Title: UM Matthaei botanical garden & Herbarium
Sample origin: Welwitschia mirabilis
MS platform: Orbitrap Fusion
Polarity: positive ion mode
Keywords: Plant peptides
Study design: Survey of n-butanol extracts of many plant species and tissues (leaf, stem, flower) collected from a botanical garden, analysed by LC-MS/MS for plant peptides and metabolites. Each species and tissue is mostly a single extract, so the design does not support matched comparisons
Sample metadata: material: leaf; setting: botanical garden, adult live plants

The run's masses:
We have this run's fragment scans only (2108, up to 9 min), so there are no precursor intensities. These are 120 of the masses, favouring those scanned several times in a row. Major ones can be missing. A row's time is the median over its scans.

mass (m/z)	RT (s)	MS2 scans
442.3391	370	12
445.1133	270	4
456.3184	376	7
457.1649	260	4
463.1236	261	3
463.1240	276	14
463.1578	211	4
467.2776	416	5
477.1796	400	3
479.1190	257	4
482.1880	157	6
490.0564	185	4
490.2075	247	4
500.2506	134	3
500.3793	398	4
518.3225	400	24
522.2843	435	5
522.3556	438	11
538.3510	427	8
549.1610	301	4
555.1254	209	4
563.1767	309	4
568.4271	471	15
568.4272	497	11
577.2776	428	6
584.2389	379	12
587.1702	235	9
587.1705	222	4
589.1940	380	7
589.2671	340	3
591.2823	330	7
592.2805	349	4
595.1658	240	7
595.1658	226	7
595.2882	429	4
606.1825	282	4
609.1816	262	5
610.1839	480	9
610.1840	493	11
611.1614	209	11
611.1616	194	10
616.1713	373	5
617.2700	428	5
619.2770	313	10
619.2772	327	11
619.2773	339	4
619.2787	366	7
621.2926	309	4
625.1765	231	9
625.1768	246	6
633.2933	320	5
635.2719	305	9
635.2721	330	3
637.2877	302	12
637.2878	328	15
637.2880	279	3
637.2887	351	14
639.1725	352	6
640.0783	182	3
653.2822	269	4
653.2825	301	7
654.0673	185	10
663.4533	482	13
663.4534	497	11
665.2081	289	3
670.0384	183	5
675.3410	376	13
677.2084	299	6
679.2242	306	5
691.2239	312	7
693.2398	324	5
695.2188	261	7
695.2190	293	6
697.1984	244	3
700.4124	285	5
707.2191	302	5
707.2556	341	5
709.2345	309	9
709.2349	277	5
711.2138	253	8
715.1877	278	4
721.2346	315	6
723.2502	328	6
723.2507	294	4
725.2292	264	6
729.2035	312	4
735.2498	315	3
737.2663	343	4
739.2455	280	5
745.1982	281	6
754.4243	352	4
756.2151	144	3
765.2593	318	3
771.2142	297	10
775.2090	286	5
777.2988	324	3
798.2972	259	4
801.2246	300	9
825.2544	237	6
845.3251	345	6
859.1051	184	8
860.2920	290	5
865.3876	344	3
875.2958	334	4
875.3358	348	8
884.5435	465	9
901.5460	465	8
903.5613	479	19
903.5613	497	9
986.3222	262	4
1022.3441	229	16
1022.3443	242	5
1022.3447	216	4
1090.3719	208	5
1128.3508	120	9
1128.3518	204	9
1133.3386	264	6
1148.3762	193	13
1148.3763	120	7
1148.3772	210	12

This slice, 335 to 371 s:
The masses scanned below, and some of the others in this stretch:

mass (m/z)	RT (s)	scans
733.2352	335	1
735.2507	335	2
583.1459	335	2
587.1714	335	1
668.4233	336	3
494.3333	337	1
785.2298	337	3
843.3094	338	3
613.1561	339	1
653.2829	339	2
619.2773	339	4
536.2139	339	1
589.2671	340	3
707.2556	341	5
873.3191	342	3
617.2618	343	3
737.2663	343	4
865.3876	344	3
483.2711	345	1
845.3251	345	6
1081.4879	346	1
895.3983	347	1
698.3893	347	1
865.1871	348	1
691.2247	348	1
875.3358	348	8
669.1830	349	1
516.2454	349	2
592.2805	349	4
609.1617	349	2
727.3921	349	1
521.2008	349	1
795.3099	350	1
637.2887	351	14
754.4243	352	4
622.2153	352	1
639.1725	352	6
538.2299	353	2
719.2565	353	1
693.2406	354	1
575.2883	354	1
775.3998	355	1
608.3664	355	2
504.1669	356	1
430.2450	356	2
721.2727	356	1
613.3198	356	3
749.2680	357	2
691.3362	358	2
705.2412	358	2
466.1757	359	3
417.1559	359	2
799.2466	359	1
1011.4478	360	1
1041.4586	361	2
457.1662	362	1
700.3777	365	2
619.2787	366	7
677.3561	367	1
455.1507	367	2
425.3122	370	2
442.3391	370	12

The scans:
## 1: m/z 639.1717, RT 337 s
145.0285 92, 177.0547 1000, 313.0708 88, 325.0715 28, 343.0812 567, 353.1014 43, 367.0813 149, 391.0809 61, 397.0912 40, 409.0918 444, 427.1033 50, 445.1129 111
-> Tentatively Isoscoparin 2''-O-ferulate, COc1cc(C=CC(=O)OC2C(c3c(O)cc4oc(-c5ccc(O)c(OC)c5)cc(=O)c4c3O)OC(CO)C(O)C2O)ccc1O or a related isomer (C32H30O14, [M+H]+). Class: Flavonoids.
Peak formulas, by exact mass: m/z 145.0285 C9H5O2+ | m/z 177.0547 C10H9O3+ | m/z 313.0708 C17H13O6+ | m/z 343.0812 C18H15O7+ | m/z 353.1014 C20H17O6+ | m/z 367.0813 C20H15O7+ | m/z 391.0809 C22H15O7+ | m/z 409.0918 C22H17O8+ | m/z 427.1033 C22H19O9+ | m/z 445.1129 C22H21O10+ (C10H10O4 lost)
Candidates for C32H30O14 [M+H]+, with the chance of each: Isoscoparin 2''-O-ferulate, COc1cc(C=CC(=O)OC2C(c3c(O)cc4oc(-c5ccc(O)c(OC)c5)cc(=O)c4c3O)OC(CO)C(O)C2O)ccc1O 0.10 | COc1cc(C=CC(=O)OCC2OC(c3c(O)cc4oc(-c5ccc(O)c(OC)c5)cc(=O)c4c3O)C(O)C(O)C2O)ccc1O (in silico) 0.03 | none of these 0.87

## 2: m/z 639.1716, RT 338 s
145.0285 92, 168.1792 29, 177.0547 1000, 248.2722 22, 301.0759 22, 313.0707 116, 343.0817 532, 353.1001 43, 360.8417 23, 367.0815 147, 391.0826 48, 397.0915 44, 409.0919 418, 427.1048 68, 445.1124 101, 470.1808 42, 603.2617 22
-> Tentatively Isoscoparin 2''-O-ferulate, COc1cc(C=CC(=O)OC2C(c3c(O)cc4oc(-c5ccc(O)c(OC)c5)cc(=O)c4c3O)OC(CO)C(O)C2O)ccc1O or a related isomer (C32H30O14, [M+H]+). Class: Flavonoids.
Peak formulas, by exact mass: m/z 145.0285 C9H5O2+ | m/z 177.0547 C10H9O3+ | m/z 313.0707 C17H13O6+ | m/z 343.0817 C18H15O7+ | m/z 367.0815 C20H15O7+ | m/z 391.0826 C22H15O7+ | m/z 397.0915 C21H17O8+ | m/z 409.0919 C22H17O8+ | m/z 427.1048 C22H19O9+ | m/z 445.1124 C22H21O10+ (C10H10O4 lost)
Candidates for C32H30O14 [M+H]+, with the chance of each: Isoscoparin 2''-O-ferulate, COc1cc(C=CC(=O)OC2C(c3c(O)cc4oc(-c5ccc(O)c(OC)c5)cc(=O)c4c3O)OC(CO)C(O)C2O)ccc1O 0.10 | COc1cc(C=CC(=O)OCC2OC(c3c(O)cc4oc(-c5ccc(O)c(OC)c5)cc(=O)c4c3O)C(O)C(O)C2O)ccc1O (in silico) 0.03 | none of these 0.87

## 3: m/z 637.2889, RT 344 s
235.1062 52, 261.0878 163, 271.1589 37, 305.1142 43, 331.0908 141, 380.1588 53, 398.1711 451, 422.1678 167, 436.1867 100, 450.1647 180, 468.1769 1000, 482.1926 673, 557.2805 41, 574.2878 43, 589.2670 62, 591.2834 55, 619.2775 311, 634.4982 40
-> Tentative composition C33H41N4O9+. Class: Tetrapyrroles and derivatives.
Peak formulas, by exact mass: m/z 261.0878 C13H13N2O4+ | m/z 305.1142 C15H17N2O5+ | m/z 331.0908 C13H17NO9+• | m/z 398.1711 C21H24N3O5+ | m/z 422.1678 C20H26N2O8+• | m/z 436.1867 C24H26N3O5+ | m/z 450.1647 C24H24N3O6+ (C9H17NO3 lost) | m/z 468.1769 C24H26N3O7+ (C9H15NO2 lost) | m/z 482.1926 C25H28N3O7+ (C8H13NO2 lost) | m/z 589.2670 C32H37N4O7+ (CH4O2 lost) | m/z 591.2834 C32H39N4O7+ (CH2O2 lost) | m/z 619.2775 C33H39N4O8+ (H2O lost)

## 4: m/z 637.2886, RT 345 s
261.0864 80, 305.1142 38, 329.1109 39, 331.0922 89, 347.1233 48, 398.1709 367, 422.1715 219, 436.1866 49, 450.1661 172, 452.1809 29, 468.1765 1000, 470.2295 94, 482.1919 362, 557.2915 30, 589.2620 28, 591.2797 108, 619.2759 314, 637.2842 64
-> Tentative composition C33H41N4O9+. Class: Tetrapyrroles and derivatives.
Peak formulas, by exact mass: m/z 261.0864 C13H13N2O4+ | m/z 331.0922 C16H15N2O6+ | m/z 347.1233 C17H19N2O6+ | m/z 398.1709 C21H24N3O5+ | m/z 422.1715 C23H24N3O5+ | m/z 436.1866 C24H26N3O5+ | m/z 450.1661 C24H24N3O6+ (C9H17NO3 lost) | m/z 468.1765 C24H26N3O7+ (C9H15NO2 lost) | m/z 470.2295 C25H32N3O6+ (C8H9NO3 lost) | m/z 482.1919 C25H28N3O7+ (C8H13NO2 lost) | m/z 591.2797 C32H39N4O7+ (CH2O2 lost) | m/z 619.2759 C33H39N4O8+ (H2O lost) | m/z 637.2842 precursor

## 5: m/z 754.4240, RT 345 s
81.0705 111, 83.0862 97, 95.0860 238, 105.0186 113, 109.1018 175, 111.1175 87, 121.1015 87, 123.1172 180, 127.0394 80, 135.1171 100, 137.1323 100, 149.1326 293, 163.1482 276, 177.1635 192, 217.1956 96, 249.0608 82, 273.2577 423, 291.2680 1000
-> Tentative composition C35H64NO16+. Another ion of the same compound would help confirm this.
Peak formulas, by exact mass: m/z 81.0705 C6H9+ | m/z 83.0862 C6H11+ | m/z 95.0860 C7H11+ | m/z 105.0186 C3H5O4+ | m/z 109.1018 C8H13+ | m/z 111.1175 C8H15+ | m/z 121.1015 C9H13+ | m/z 123.1172 C9H15+ | m/z 127.0394 C6H7O3+ | m/z 135.1171 C10H15+ | m/z 137.1323 C10H17+ | m/z 149.1326 C11H17+ | m/z 163.1482 C12H19+ | m/z 177.1635 C13H21+ | m/z 217.1956 C16H25+ | m/z 249.0608 C9H13O8+ | m/z 273.2577 C20H33+ | m/z 291.2680 C20H35O+

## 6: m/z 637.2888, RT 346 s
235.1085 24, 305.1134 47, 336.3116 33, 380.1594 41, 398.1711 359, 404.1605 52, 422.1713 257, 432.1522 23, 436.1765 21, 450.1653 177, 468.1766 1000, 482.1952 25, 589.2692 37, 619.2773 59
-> Tentative formulas, best first: C33H41N4O9+ 0.10.

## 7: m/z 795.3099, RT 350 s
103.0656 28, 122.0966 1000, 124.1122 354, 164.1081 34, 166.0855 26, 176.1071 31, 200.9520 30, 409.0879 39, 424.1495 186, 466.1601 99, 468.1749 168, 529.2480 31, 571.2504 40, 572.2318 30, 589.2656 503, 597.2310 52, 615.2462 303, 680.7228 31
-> Precursor loses C6H12O6 to 615.2462. Fragments with one fitting formula: 124.1122 C8H14N+, 122.0966 C8H12N+.

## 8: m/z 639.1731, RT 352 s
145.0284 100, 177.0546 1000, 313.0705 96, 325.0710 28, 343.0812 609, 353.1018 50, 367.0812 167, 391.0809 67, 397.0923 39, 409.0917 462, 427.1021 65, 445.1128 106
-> Tentatively Isoscoparin 2''-O-ferulate, COc1cc(C=CC(=O)OC2C(c3c(O)cc4oc(-c5ccc(O)c(OC)c5)cc(=O)c4c3O)OC(CO)C(O)C2O)ccc1O or a related isomer (C32H30O14, [M+H]+). Class: Flavonoids.
Peak formulas, by exact mass: m/z 145.0284 C9H5O2+ | m/z 177.0546 C10H9O3+ | m/z 313.0705 C17H13O6+ | m/z 343.0812 C18H15O7+ | m/z 353.1018 C20H17O6+ | m/z 367.0812 C20H15O7+ | m/z 391.0809 C22H15O7+ | m/z 409.0917 C22H17O8+ | m/z 427.1021 C22H19O9+ | m/z 445.1128 C22H21O10+ (C10H10O4 lost)
Candidates for C32H30O14 [M+H]+, with the chance of each: Isoscoparin 2''-O-ferulate, COc1cc(C=CC(=O)OC2C(c3c(O)cc4oc(-c5ccc(O)c(OC)c5)cc(=O)c4c3O)OC(CO)C(O)C2O)ccc1O 0.10 | COc1cc(C=CC(=O)OCC2OC(c3c(O)cc4oc(-c5ccc(O)c(OC)c5)cc(=O)c4c3O)C(O)C(O)C2O)ccc1O (in silico) 0.03 | none of these 0.87

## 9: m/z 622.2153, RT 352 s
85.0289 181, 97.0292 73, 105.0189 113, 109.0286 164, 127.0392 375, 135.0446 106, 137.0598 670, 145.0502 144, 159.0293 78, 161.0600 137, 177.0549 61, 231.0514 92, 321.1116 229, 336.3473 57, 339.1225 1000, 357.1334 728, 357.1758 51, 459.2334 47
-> Ion C29H36NO14+, likely [M+NH4]+ of C29H32O14; structure open. Class: Lignan glycosides.
Peak formulas, by exact mass: m/z 85.0289 C4H5O2+ | m/z 97.0292 C5H5O2+ | m/z 105.0189 C3H5O4+ | m/z 109.0286 C6H5O2+ | m/z 127.0392 C6H7O3+ | m/z 135.0446 C8H7O2+ | m/z 137.0598 C8H9O2+ | m/z 145.0502 C6H9O4+ | m/z 159.0293 C6H7O5+ | m/z 161.0600 C10H9O2+ | m/z 177.0549 C10H9O3+ | m/z 231.0514 C9H11O7+ | m/z 321.1116 C20H17O4+ | m/z 339.1225 C20H19O5+ | m/z 357.1334 C20H21O6+

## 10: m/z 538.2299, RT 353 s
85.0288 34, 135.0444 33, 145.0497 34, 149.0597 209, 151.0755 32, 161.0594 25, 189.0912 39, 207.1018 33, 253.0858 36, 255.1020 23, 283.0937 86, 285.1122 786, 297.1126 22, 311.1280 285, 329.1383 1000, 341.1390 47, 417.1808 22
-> Tentatively COc1cc(CCCO)cc2c1OC(c1ccc3c(c1)OCO3)C2COC1OC(CO)C(O)C(O)C1O or a related isomer (C26H32O11, [M+NH4]+). Class: 2-arylbenzofuran flavonoids.
Peak formulas, by exact mass: m/z 149.0597 C9H9O2+ | m/z 285.1122 C17H17O4+ | m/z 311.1280 C19H19O4+ | m/z 329.1383 C19H21O5+ | m/z 341.1390 C20H21O5+ (C6H15NO6 lost)
Candidates for C26H32O11 [M+NH4]+, with the chance of each: COc1cc(CCCO)cc2c1OC(c1ccc3c(c1)OCO3)C2COC1OC(CO)C(O)C(O)C1O 0.32 | none of these 0.68

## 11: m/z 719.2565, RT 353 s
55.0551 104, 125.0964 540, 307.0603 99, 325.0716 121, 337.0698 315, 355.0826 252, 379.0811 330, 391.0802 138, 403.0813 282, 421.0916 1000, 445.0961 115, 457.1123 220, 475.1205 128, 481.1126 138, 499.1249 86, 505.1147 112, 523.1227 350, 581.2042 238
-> Fragments with one fitting formula: 125.0964 C8H13O+, 55.0551 C4H7+.

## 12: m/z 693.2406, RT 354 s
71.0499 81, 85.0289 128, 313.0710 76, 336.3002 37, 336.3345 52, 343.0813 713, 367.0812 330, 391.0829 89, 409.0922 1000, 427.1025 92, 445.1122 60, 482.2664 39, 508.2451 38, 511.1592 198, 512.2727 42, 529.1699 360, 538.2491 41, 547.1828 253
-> Ion C33H41O16+, likely [M+H]+ of C33H40O16; structure open. Class: Flavonoids.
Peak formulas, by exact mass: m/z 71.0499 C4H7O+ | m/z 85.0289 C4H5O2+ | m/z 313.0710 C17H13O6+ | m/z 343.0813 C18H15O7+ | m/z 367.0812 C20H15O7+ | m/z 409.0922 C22H17O8+ | m/z 427.1025 C22H19O9+ | m/z 445.1122 C22H21O10+ | m/z 511.1592 C27H27O10+ (C6H14O6 lost) | m/z 529.1699 C27H29O11+ (C6H12O5 lost) | m/z 547.1828 C27H31O12+ (C6H10O4 lost)

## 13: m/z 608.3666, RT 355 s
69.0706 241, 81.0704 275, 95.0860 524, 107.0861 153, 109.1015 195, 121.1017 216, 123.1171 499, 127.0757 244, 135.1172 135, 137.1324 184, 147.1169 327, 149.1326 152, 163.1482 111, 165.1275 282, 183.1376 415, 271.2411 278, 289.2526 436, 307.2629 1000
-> Tentative composition C29H54NO12+.
Peak formulas, by exact mass: m/z 69.0706 C5H9+ | m/z 81.0704 C6H9+ | m/z 95.0860 C7H11+ | m/z 107.0861 C8H11+ | m/z 109.1015 C8H13+ | m/z 121.1017 C9H13+ | m/z 123.1171 C9H15+ | m/z 127.0757 C7H11O2+ | m/z 135.1172 C10H15+ | m/z 137.1324 C10H17+ | m/z 147.1169 C11H15+ | m/z 149.1326 C11H17+ | m/z 163.1482 C12H19+ | m/z 165.1275 C11H17O+ | m/z 183.1376 C11H19O2+ | m/z 271.2411 C20H31+ | m/z 289.2526 C20H33O+ | m/z 307.2629 C20H35O2+

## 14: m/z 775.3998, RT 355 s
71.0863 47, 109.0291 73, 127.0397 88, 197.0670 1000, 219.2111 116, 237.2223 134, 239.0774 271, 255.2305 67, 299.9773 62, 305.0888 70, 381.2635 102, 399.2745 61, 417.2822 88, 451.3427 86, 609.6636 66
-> Fragments with one fitting formula: 127.0397 C6H7O3+, 109.0291 C6H5O2+.

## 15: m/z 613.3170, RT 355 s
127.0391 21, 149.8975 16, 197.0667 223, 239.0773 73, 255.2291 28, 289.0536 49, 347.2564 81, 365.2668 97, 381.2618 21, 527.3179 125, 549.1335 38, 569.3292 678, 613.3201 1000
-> Tentative composition C29H50NaO12+.
Peak formulas, by exact mass: m/z 197.0667 C6H13O7+ | m/z 239.0773 C8H15O8+ | m/z 289.0536 C9H14NaO9+ | m/z 347.2564 C20H36NaO3+ | m/z 365.2668 C20H38NaO4+ | m/z 527.3179 C26H48NaO9+ (C3H2O3 lost) | m/z 569.3292 C28H50NaO10+ (CO2 lost) | m/z 613.3201 precursor

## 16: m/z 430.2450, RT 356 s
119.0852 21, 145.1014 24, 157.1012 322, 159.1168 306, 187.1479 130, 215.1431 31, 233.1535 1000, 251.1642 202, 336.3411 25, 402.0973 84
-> Ion C21H36NO8+, likely [M+NH4]+ of C21H32O8; structure open. Class: Prenol lipids.
Peak formulas, by exact mass: m/z 157.1012 C12H13+ | m/z 159.1168 C12H15+ | m/z 187.1479 C14H19+ | m/z 233.1535 C15H21O2+ (C6H15NO6 lost) | m/z 251.1642 C15H23O3+ (C6H13NO5 lost)

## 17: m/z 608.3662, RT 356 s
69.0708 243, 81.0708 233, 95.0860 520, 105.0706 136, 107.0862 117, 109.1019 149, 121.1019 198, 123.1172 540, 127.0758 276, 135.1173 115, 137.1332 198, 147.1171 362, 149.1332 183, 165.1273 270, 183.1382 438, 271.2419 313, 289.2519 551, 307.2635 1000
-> Tentative composition C29H54NO12+.
Peak formulas, by exact mass: m/z 69.0708 C5H9+ | m/z 81.0708 C6H9+ | m/z 95.0860 C7H11+ | m/z 105.0706 C8H9+ | m/z 107.0862 C8H11+ | m/z 109.1019 C8H13+ | m/z 121.1019 C9H13+ | m/z 123.1172 C9H15+ | m/z 127.0758 C7H11O2+ | m/z 135.1173 C10H15+ | m/z 137.1332 C10H17+ | m/z 147.1171 C11H15+ | m/z 149.1332 C11H17+ | m/z 165.1273 C11H17O+ | m/z 183.1382 C11H19O2+ | m/z 271.2419 C20H31+ | m/z 289.2519 C20H33O+ | m/z 307.2635 C20H35O2+

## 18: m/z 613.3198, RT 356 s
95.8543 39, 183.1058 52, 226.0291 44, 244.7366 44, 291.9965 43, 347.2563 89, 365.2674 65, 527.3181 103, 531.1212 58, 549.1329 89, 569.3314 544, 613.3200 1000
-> Tentative composition C29H50NaO12+.
Peak formulas, by exact mass: m/z 347.2563 C20H36NaO3+ | m/z 527.3181 C26H48NaO9+ (C3H2O3 lost) | m/z 569.3314 C28H50NaO10+ (CO2 lost) | m/z 613.3200 precursor

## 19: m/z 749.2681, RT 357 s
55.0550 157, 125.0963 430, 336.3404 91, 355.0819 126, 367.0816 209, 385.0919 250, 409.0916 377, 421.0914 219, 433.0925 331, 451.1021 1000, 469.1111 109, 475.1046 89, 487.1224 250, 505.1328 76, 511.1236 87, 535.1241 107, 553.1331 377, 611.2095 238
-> Fragments with one fitting formula: 125.0963 C8H13O+, 55.0550 C4H7+.

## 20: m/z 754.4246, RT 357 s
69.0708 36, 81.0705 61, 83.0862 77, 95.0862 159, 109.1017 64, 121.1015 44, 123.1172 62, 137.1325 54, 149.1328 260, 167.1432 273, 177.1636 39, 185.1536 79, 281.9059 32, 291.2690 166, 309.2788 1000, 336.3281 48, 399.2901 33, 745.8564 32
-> Tentative formulas, best first: C35H64NO16+ 0.43. Fragments with one fitting formula: 149.1328 C11H17+, 137.1325 C10H17+, 123.1172 C9H15+, 109.1017 C8H13+, 95.0862 C7H11+, 83.0862 C6H11+, 81.0705 C6H9+.

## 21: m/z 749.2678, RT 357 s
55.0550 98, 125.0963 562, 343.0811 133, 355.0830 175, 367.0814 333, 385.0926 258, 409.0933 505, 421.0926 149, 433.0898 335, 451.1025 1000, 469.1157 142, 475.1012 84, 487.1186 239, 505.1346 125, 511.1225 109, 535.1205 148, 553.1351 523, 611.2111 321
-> Fragments with one fitting formula: 125.0963 C8H13O+, 55.0550 C4H7+.

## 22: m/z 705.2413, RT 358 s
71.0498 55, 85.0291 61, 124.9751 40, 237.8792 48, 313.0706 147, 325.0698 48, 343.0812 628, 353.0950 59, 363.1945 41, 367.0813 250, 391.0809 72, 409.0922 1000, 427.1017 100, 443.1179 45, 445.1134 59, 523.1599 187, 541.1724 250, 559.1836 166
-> Ion C34H41O16+, likely [M+H]+ of C34H40O16; structure open. Class: Flavonoids.
Peak formulas, by exact mass: m/z 71.0498 C4H7O+ | m/z 85.0291 C4H5O2+ | m/z 313.0706 C17H13O6+ | m/z 325.0698 C18H13O6+ | m/z 343.0812 C18H15O7+ | m/z 363.1945 C24H27O3+ | m/z 367.0813 C20H15O7+ | m/z 391.0809 C22H15O7+ | m/z 409.0922 C22H17O8+ | m/z 427.1017 C22H19O9+ | m/z 443.1179 C19H23O12+ | m/z 445.1134 C22H21O10+ | m/z 523.1599 C28H27O10+ (C6H14O6 lost) | m/z 541.1724 C28H29O11+ (C6H12O5 lost) | m/z 559.1836 C28H31O12+ (C6H10O4 lost)

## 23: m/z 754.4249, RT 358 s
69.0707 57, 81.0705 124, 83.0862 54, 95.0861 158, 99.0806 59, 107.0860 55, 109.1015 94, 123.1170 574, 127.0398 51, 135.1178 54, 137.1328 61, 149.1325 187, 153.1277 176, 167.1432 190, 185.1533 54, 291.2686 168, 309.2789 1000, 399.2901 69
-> Tentative formulas, best first: C35H64NO16+ 0.33. Fragments with one fitting formula: 153.1277 C10H17O+, 149.1325 C11H17+, 137.1328 C10H17+, 135.1178 C10H15+, 127.0398 C6H7O3+, 123.1170 C9H15+, 109.1015 C8H13+, 107.0860 C8H11+, 99.0806 C6H11O+, 95.0861 C7H11+, 83.0862 C6H11+, 81.0705 C6H9+, 69.0707 C5H9+.

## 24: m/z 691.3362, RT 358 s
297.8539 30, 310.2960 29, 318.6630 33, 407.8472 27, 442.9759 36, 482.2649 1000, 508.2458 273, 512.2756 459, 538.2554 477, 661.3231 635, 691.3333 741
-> Tentative formulas, best first: C36H51O13+ 0.09. Precursor loses CH2O to 661.3231.

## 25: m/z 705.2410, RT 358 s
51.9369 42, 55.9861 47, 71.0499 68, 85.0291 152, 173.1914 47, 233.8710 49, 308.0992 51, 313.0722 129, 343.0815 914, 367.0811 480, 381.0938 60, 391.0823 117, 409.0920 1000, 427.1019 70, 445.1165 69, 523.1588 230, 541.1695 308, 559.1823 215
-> Ion C34H41O16+, likely [M+H]+ of C34H40O16; structure open. Class: Flavonoids.
Peak formulas, by exact mass: m/z 71.0499 C4H7O+ | m/z 85.0291 C4H5O2+ | m/z 313.0722 C17H13O6+ | m/z 343.0815 C18H15O7+ | m/z 367.0811 C20H15O7+ | m/z 391.0823 C22H15O7+ | m/z 409.0920 C22H17O8+ | m/z 427.1019 C22H19O9+ | m/z 523.1588 C28H27O10+ (C6H14O6 lost) | m/z 541.1695 C28H29O11+ (C6H12O5 lost) | m/z 559.1823 C28H31O12+ (C6H10O4 lost)

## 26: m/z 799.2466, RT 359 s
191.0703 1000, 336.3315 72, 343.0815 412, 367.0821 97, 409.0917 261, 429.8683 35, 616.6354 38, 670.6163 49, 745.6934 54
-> Ion C39H43O18+, likely [M+H]+ of C39H42O18; structure open. A better scan would help confirm this.
Peak formulas, by exact mass: m/z 191.0703 C11H11O3+ | m/z 343.0815 C18H15O7+ | m/z 367.0821 C20H15O7+ | m/z 409.0917 C22H17O8+

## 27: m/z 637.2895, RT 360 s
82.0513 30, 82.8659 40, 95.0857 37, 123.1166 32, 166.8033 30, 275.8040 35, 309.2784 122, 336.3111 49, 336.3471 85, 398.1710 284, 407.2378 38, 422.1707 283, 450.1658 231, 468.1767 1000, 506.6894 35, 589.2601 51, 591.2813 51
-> Tentative formulas, best first: C33H41N4O9+ 0.13.

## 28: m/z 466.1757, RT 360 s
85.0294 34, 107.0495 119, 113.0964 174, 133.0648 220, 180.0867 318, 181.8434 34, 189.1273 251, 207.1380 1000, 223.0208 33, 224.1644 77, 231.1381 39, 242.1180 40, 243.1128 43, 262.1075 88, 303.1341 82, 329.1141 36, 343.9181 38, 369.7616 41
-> Fragments with one fitting formula: 113.0964 C7H13O+, 107.0495 C7H7O+.

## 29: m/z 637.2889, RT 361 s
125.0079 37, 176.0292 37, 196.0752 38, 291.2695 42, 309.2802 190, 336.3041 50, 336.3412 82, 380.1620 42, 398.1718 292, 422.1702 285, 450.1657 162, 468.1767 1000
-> Tentative composition C33H41N4O9+. Another ion of the same compound would help confirm this.
Peak formulas, by exact mass: m/z 380.1620 C21H22N3O4+ | m/z 398.1718 C21H24N3O5+ | m/z 422.1702 C23H24N3O5+ | m/z 450.1657 C24H24N3O6+ (C9H17NO3 lost) | m/z 468.1767 C24H26N3O7+ (C9H15NO2 lost)

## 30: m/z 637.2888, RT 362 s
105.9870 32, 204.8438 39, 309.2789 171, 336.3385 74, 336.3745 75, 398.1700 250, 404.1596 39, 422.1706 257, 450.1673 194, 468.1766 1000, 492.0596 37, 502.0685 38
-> Tentative composition C33H41N4O9+. Another ion of the same compound would help confirm this.
Peak formulas, by exact mass: m/z 398.1700 C21H24N3O5+ | m/z 422.1706 C23H24N3O5+ | m/z 450.1673 C24H24N3O6+ (C9H17NO3 lost) | m/z 468.1766 C24H26N3O7+ (C9H15NO2 lost)

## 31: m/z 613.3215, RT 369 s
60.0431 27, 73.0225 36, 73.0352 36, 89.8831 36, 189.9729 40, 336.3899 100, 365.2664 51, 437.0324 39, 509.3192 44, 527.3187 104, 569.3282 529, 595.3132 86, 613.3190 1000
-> Ion C29H50NaO12+, likely [M+Na]+ of C29H50O12; structure open. A better scan would help confirm this.
Peak formulas, by exact mass: m/z 365.2664 C20H38NaO4+ | m/z 527.3187 C26H48NaO9+ (C3H2O3 lost) | m/z 569.3282 C28H50NaO10+ (CO2 lost) | m/z 613.3190 precursor

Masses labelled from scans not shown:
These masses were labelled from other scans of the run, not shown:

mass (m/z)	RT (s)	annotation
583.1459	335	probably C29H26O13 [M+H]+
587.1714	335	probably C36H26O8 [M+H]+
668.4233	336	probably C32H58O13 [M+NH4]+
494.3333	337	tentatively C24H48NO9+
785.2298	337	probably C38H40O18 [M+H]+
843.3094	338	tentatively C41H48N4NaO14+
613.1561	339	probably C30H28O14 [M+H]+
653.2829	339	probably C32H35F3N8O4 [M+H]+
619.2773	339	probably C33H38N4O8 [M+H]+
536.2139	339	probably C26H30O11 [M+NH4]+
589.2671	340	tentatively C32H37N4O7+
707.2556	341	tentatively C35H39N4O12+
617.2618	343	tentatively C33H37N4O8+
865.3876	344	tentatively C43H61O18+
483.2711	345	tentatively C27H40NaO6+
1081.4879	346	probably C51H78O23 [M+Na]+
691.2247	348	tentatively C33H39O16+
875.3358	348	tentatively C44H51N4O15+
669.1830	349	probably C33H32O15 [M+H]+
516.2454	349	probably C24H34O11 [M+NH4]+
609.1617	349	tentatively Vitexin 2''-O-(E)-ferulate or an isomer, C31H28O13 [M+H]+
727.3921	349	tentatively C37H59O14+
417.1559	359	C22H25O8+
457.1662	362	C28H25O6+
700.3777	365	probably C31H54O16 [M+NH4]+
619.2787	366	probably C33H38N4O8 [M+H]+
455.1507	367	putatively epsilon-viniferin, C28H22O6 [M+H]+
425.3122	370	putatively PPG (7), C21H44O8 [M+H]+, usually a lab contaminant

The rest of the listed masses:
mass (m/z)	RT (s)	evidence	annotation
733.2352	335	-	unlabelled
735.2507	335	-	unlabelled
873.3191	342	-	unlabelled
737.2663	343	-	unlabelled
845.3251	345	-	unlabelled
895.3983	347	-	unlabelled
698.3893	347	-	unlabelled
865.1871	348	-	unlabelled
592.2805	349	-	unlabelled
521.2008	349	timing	probably [M+Na]+ of the molecule that gives 516.2454 (C24H34O11)
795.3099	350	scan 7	unlabelled
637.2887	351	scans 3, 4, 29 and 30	tentatively C33H41N4O9+
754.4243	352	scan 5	tentatively C35H64NO16+
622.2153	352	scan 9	probably C29H32O14 [M+NH4]+
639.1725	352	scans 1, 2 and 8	tentatively Isoscoparin 2''-O-ferulate or an isomer, C32H30O14 [M+H]+
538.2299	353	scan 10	tentatively COc1cc(CCCO)cc2c1OC(c1ccc3c(c1)OCO3)C2COC1OC(CO)C(O)C(O)C1O or an isomer, C26H32O11 [M+NH4]+
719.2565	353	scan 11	unlabelled
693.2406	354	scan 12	probably C33H40O16 [M+H]+
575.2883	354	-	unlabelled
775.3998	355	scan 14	unlabelled
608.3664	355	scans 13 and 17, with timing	probably [M+NH4]+ of the molecule that gives 613.3198 (C29H50O12)
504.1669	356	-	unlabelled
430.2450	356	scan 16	probably C21H32O8 [M+NH4]+
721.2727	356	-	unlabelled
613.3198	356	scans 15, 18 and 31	probably C29H50O12 [M+Na]+
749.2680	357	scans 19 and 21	unlabelled
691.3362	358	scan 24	unlabelled
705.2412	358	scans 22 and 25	probably C34H40O16 [M+H]+
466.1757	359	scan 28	unlabelled
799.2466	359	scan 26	probably C39H42O18 [M+H]+
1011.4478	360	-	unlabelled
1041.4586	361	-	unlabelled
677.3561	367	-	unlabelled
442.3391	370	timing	probably [M+NH4]+ of the molecule that gives 425.3122 (putatively PPG (7)), usually a lab contaminant

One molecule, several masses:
- At 349 s, 2 masses probably come from one molecule, C24H34O11: 516.2454 [M+NH4]+ and 521.2008 [M+Na]+.
- At 356 s, 2 masses probably come from one molecule, C29H50O12: 613.3198 [M+Na]+ and 608.3664 [M+NH4]+.
- At 370 s, 2 masses probably come from one molecule, putatively PPG (7) (C21H44O8), usually a lab contaminant: 425.3122 [M+H]+ and 442.3391 [M+NH4]+.